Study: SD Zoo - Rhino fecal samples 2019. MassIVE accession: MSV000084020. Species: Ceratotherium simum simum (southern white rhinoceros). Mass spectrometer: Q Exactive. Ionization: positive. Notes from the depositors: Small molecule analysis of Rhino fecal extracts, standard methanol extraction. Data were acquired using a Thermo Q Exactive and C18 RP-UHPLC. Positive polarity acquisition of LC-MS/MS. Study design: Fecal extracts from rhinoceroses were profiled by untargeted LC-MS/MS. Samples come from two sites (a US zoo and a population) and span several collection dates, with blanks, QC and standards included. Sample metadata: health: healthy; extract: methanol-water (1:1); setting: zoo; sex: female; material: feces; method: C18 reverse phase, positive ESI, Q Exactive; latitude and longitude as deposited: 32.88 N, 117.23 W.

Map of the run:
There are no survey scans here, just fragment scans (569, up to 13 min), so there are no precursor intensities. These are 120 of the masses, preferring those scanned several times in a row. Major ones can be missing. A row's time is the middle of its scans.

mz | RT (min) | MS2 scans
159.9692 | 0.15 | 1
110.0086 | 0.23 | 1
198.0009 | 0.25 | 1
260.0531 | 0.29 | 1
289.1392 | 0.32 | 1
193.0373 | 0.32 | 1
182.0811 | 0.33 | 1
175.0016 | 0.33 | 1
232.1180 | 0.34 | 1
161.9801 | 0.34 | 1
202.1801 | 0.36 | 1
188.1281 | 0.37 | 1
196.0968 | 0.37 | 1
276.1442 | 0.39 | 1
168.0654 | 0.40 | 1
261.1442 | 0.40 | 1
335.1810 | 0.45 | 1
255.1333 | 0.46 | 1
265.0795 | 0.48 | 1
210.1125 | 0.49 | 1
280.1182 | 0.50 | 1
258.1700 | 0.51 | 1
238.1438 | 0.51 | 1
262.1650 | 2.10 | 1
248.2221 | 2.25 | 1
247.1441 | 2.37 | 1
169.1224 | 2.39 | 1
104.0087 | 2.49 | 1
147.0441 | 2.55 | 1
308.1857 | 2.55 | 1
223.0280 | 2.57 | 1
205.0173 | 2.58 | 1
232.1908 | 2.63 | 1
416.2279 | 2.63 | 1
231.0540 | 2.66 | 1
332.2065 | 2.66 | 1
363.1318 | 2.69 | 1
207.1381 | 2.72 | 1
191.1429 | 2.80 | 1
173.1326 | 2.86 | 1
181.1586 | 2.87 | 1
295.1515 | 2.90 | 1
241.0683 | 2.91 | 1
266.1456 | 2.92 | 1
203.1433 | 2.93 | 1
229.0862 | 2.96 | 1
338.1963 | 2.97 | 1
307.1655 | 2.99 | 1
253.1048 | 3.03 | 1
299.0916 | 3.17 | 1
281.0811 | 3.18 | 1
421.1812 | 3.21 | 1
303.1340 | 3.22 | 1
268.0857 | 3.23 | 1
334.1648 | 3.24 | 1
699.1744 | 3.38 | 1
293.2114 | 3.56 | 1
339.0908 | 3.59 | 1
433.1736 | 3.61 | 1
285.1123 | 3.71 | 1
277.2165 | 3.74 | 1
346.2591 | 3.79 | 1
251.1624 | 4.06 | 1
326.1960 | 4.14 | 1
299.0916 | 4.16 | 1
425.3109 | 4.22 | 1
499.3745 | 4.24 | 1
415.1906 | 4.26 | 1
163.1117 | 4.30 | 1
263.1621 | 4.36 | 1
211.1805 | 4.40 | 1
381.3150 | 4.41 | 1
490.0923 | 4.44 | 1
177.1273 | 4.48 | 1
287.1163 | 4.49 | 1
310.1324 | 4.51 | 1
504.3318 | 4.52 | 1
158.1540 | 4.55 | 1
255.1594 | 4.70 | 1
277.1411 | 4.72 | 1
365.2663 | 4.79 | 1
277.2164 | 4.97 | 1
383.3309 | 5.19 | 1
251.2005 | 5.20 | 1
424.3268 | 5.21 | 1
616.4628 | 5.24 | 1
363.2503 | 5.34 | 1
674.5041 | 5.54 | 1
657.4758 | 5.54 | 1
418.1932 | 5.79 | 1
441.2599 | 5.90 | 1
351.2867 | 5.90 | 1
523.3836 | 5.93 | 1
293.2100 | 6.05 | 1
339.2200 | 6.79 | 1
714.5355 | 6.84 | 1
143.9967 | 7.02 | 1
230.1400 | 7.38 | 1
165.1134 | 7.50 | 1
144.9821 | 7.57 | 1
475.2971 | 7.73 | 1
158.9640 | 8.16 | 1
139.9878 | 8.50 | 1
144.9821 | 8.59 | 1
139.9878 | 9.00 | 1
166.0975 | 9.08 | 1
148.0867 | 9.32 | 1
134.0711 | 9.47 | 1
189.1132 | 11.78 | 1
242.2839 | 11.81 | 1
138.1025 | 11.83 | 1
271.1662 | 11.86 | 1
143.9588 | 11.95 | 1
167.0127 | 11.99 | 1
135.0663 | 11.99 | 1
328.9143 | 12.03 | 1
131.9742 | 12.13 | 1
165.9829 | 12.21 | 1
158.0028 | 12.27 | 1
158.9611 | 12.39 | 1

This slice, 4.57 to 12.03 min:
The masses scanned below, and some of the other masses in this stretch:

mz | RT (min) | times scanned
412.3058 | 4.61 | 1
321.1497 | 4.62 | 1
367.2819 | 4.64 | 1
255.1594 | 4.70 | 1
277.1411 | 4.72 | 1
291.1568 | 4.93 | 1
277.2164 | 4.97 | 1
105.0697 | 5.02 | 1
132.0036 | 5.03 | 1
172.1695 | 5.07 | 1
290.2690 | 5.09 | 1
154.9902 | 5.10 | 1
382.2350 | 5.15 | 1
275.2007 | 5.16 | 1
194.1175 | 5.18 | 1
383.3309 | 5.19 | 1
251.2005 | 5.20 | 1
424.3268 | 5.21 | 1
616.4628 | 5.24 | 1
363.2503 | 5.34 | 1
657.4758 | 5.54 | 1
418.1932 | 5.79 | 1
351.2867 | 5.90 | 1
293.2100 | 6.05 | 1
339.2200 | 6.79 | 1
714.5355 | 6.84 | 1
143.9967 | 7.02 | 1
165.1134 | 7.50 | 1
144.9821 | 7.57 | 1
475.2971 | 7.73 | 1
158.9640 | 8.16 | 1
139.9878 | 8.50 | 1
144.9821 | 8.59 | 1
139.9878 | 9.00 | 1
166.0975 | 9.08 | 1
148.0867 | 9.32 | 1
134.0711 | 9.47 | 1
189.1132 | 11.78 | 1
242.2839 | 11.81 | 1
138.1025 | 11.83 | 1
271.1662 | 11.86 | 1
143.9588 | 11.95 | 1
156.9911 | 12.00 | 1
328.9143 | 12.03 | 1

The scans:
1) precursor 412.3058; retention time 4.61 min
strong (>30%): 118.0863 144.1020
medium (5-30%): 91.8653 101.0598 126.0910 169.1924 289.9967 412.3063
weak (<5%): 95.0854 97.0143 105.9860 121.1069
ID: Ion C23H42NO5+, likely [M+H]+ of C23H41NO5; structure open. This scan alone may not settle the call.
Peak assignments:
m/z 95.0854 C7H11+
m/z 101.0598 C5H9O2+
m/z 118.0863 C5H12NO2+
m/z 126.0910 C7H12NO+
m/z 144.1020 C7H14NO2+
m/z 412.3063 precursor

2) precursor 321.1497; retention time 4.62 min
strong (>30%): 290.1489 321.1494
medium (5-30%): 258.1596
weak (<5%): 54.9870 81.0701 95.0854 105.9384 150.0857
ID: Fragments with one fitting formula: 95.0854 C7H11+, 81.0701 C6H9+.

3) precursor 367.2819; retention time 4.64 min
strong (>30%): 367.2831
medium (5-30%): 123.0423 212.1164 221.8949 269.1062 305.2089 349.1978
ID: Tentative composition C20H40NaO4+. This scan alone may not settle the call.

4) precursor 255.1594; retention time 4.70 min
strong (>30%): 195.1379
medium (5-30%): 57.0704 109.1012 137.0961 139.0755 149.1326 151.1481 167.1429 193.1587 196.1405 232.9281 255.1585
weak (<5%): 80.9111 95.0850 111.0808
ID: Ion C14H23O4+, likely [M+H]+ of C14H22O4; structure open.
Peak assignments:
m/z 57.0704 C4H9+
m/z 95.0850 C7H11+
m/z 109.1012 C8H13+
m/z 111.0808 C7H11O+
m/z 137.0961 C9H13O+
m/z 139.0755 C8H11O2+
m/z 149.1326 C11H17+
m/z 151.1481 C11H19+
m/z 167.1429 C11H19O+ (loss of C3H4O3)
m/z 193.1587 C13H21O+ (loss of CH2O3)
m/z 195.1379 C12H19O2+ (loss of C2H4O2)
m/z 255.1585 precursor

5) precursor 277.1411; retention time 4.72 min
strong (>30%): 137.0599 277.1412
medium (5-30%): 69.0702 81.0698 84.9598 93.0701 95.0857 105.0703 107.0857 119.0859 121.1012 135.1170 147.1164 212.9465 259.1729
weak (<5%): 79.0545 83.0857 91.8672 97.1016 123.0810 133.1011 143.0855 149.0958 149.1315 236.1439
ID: Elutes with scan 4, and together they fit one molecule, C14H22O4, as [M+H]+ there and [M+Na]+ here. The ion is then C14H22NaO4+.
Peak assignments:
m/z 69.0702 C5H9+
m/z 79.0545 C6H7+
m/z 81.0698 C6H9+
m/z 83.0857 C6H11+
m/z 93.0701 C7H9+
m/z 95.0857 C7H11+
m/z 97.1016 C7H13+
m/z 105.0703 C8H9+
m/z 107.0857 C8H11+
m/z 119.0859 C9H11+
m/z 121.1012 C9H13+
m/z 123.0810 C8H11O+
m/z 133.1011 C10H13+
m/z 135.1170 C10H15+
m/z 137.0599 C8H9O2+
m/z 143.0855 C11H11+
m/z 147.1164 C11H15+
m/z 149.0958 C10H13O+
m/z 277.1412 precursor

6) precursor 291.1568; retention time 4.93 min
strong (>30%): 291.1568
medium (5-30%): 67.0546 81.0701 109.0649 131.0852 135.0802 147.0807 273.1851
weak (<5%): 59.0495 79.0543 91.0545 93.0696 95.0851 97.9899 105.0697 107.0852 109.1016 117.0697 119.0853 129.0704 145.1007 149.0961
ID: Ion C15H24NaO4+, likely [M+Na]+ of C15H24O4; structure open.
Peak assignments:
m/z 59.0495 C3H7O+
m/z 67.0546 C5H7+
m/z 79.0543 C6H7+
m/z 81.0701 C6H9+
m/z 91.0545 C7H7+
m/z 93.0696 C7H9+
m/z 95.0851 C7H11+
m/z 105.0697 C8H9+
m/z 107.0852 C8H11+
m/z 109.0649 C7H9O+
m/z 109.1016 C8H13+
m/z 117.0697 C9H9+
m/z 119.0853 C9H11+
m/z 129.0704 C10H9+
m/z 131.0852 C10H11+
m/z 135.0802 C9H11O+
m/z 145.1007 C11H13+
m/z 147.0807 C10H11O+
m/z 149.0961 C10H13O+
m/z 291.1568 precursor

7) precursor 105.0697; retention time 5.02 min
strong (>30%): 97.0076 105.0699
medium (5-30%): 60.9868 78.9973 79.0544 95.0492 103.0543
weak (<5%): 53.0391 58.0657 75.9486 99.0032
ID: The ion is C8H9+.

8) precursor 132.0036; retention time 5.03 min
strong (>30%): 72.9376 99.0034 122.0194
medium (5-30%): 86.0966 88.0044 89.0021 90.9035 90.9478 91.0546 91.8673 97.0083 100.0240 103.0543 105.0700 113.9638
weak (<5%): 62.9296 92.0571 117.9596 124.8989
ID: No confident match or formula.

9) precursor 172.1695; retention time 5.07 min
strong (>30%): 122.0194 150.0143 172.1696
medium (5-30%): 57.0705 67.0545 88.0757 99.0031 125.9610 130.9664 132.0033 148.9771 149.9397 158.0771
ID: Ion C10H22NO+, likely [M+H]+ of C10H21NO; structure open. Some main peaks are unassigned, so the spectrum may be mixed.

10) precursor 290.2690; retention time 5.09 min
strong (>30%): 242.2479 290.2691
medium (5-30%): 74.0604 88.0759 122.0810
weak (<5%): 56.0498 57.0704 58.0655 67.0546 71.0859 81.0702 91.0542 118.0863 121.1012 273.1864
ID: Ion C16H36NO3+, likely [M+H]+ of C16H35NO3; structure open. Class: Organonitrogen compounds.
Chance of each structure for C16H35NO3 [M+H]+:
N,N-bis(2-hydroxyethyl)dodecan-1-amine oxide, CCCCCCCCCCCC[N+]([O-])(CCO)CCO 0.49
none of these 0.51
Peak assignments:
m/z 56.0498 C3H6N+
m/z 57.0704 C4H9+
m/z 58.0655 C3H8N+
m/z 67.0546 C5H7+
m/z 71.0859 C5H11+
m/z 74.0604 C3H8NO+
m/z 81.0702 C6H9+
m/z 88.0759 C4H10NO+
m/z 91.0542 C7H7+
m/z 118.0863 C5H12NO2+
m/z 121.1012 C9H13+
m/z 122.0810 C4H12NO3+
m/z 242.2479 C15H32NO+ (loss of CH4O2)
m/z 290.2691 precursor

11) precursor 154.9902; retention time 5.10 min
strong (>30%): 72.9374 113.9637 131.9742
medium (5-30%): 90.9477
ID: Reads as inorganic or metal-containing ion.

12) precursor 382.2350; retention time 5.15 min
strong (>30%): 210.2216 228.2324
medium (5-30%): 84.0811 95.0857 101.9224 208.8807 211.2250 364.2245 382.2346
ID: Tentative composition C17H37NO6P+.
Peak assignments:
m/z 84.0811 C5H10N+
m/z 95.0857 C7H11+
m/z 210.2216 C14H28N+
m/z 228.2324 C14H30NO+
m/z 364.2245 C17H35NO5P+ (loss of H2O)
m/z 382.2346 precursor

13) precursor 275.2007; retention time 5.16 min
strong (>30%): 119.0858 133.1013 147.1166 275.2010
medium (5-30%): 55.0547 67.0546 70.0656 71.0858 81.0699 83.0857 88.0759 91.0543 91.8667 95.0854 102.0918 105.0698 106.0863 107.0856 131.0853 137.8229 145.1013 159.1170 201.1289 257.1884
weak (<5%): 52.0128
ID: Fragments with one fitting formula: 159.1170 C12H15+, 147.1166 C11H15+, 145.1013 C11H13+, 133.1013 C10H13+, 131.0853 C10H11+, 119.0858 C9H11+, 107.0856 C8H11+, 105.0698 C8H9+, 95.0854 C7H11+, 91.0543 C7H7+, 83.0857 C6H11+, 81.0699 C6H9+, 71.0858 C5H11+, 70.0656 C4H8N+, 67.0546 C5H7+, 55.0547 C4H7+.

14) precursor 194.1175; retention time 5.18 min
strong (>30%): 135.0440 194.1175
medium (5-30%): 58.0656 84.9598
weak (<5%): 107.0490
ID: [M]+ of C11H16NO2; best candidate, uncertain: (4-carboxyphenyl)methyl-trimethylazanium, C[N+](C)(C)Cc1ccc(C(=O)O)cc1.
Chance of each structure for C11H16NO2 [M]+:
(4-carboxyphenyl)methyl-trimethylazanium, C[N+](C)(C)Cc1ccc(C(=O)O)cc1 0.57
(3-carboxyphenyl)methyl-trimethylazanium, C[N+](C)(C)Cc1cccc(C(=O)O)c1 0.06
none of these 0.37
Peak assignments:
m/z 58.0656 C3H8N+
m/z 107.0490 C7H7O+ (loss of C4H9NO)
m/z 135.0440 C8H7O2+ (loss of C3H9N)
m/z 194.1175 precursor

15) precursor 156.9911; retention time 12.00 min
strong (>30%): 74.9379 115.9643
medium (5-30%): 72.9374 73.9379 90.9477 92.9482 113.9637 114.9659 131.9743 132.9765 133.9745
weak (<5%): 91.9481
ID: Reads as inorganic or metal-containing ion.

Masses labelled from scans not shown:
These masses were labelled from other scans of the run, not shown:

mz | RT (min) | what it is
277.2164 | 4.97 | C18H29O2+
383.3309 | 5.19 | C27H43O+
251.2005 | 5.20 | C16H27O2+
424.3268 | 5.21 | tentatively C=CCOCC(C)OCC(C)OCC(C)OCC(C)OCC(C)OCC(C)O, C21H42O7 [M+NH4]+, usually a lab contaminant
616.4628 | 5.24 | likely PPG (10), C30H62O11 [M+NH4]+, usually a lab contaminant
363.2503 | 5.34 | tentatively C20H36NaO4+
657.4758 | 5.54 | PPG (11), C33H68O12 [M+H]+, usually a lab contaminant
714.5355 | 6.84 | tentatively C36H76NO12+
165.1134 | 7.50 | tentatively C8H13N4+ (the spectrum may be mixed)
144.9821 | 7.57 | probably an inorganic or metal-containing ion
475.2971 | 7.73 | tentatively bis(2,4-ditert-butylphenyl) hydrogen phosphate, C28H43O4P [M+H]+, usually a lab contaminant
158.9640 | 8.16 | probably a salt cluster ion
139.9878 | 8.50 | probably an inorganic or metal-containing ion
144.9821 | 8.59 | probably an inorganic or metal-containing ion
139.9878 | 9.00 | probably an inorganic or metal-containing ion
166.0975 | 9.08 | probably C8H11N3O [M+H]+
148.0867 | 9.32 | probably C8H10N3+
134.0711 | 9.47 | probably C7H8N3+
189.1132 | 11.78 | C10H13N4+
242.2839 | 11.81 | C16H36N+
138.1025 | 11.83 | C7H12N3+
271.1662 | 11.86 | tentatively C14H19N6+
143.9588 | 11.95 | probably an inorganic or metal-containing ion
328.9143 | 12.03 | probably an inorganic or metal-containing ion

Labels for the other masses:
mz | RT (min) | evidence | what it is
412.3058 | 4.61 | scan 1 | probably C23H41NO5 [M+H]+
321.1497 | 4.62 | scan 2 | not assigned
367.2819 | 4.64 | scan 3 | tentatively C20H40NaO4+
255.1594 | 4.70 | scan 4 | probably C14H22O4 [M+H]+
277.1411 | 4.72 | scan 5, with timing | probably [M+Na]+ of the molecule that gives 255.1594 (C14H22O4)
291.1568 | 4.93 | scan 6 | probably C15H24O4 [M+Na]+
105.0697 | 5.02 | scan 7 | probably C8H9+
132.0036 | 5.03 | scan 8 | not assigned
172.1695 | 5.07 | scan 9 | probably C10H21NO [M+H]+ (the spectrum may be mixed)
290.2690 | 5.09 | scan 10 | probably C16H35NO3 [M+H]+
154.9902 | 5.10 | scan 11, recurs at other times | probably an inorganic or metal-containing ion (perhaps background, or a peak's tail)
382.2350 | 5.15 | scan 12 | tentatively C17H37NO6P+
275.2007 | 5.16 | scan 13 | not assigned
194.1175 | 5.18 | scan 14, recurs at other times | tentatively (4-carboxyphenyl)methyl-trimethylazanium, C11H16NO2 [M]+, usually a lab contaminant (perhaps background, or a peak's tail)
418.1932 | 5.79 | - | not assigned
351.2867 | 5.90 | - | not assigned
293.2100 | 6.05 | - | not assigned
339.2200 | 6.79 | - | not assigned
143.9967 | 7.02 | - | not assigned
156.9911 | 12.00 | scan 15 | probably an inorganic or metal-containing ion

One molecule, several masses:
- At 4.70 min, 2 masses probably come from one molecule, C14H22O4: 255.1594 [M+H]+ and 277.1411 [M+Na]+.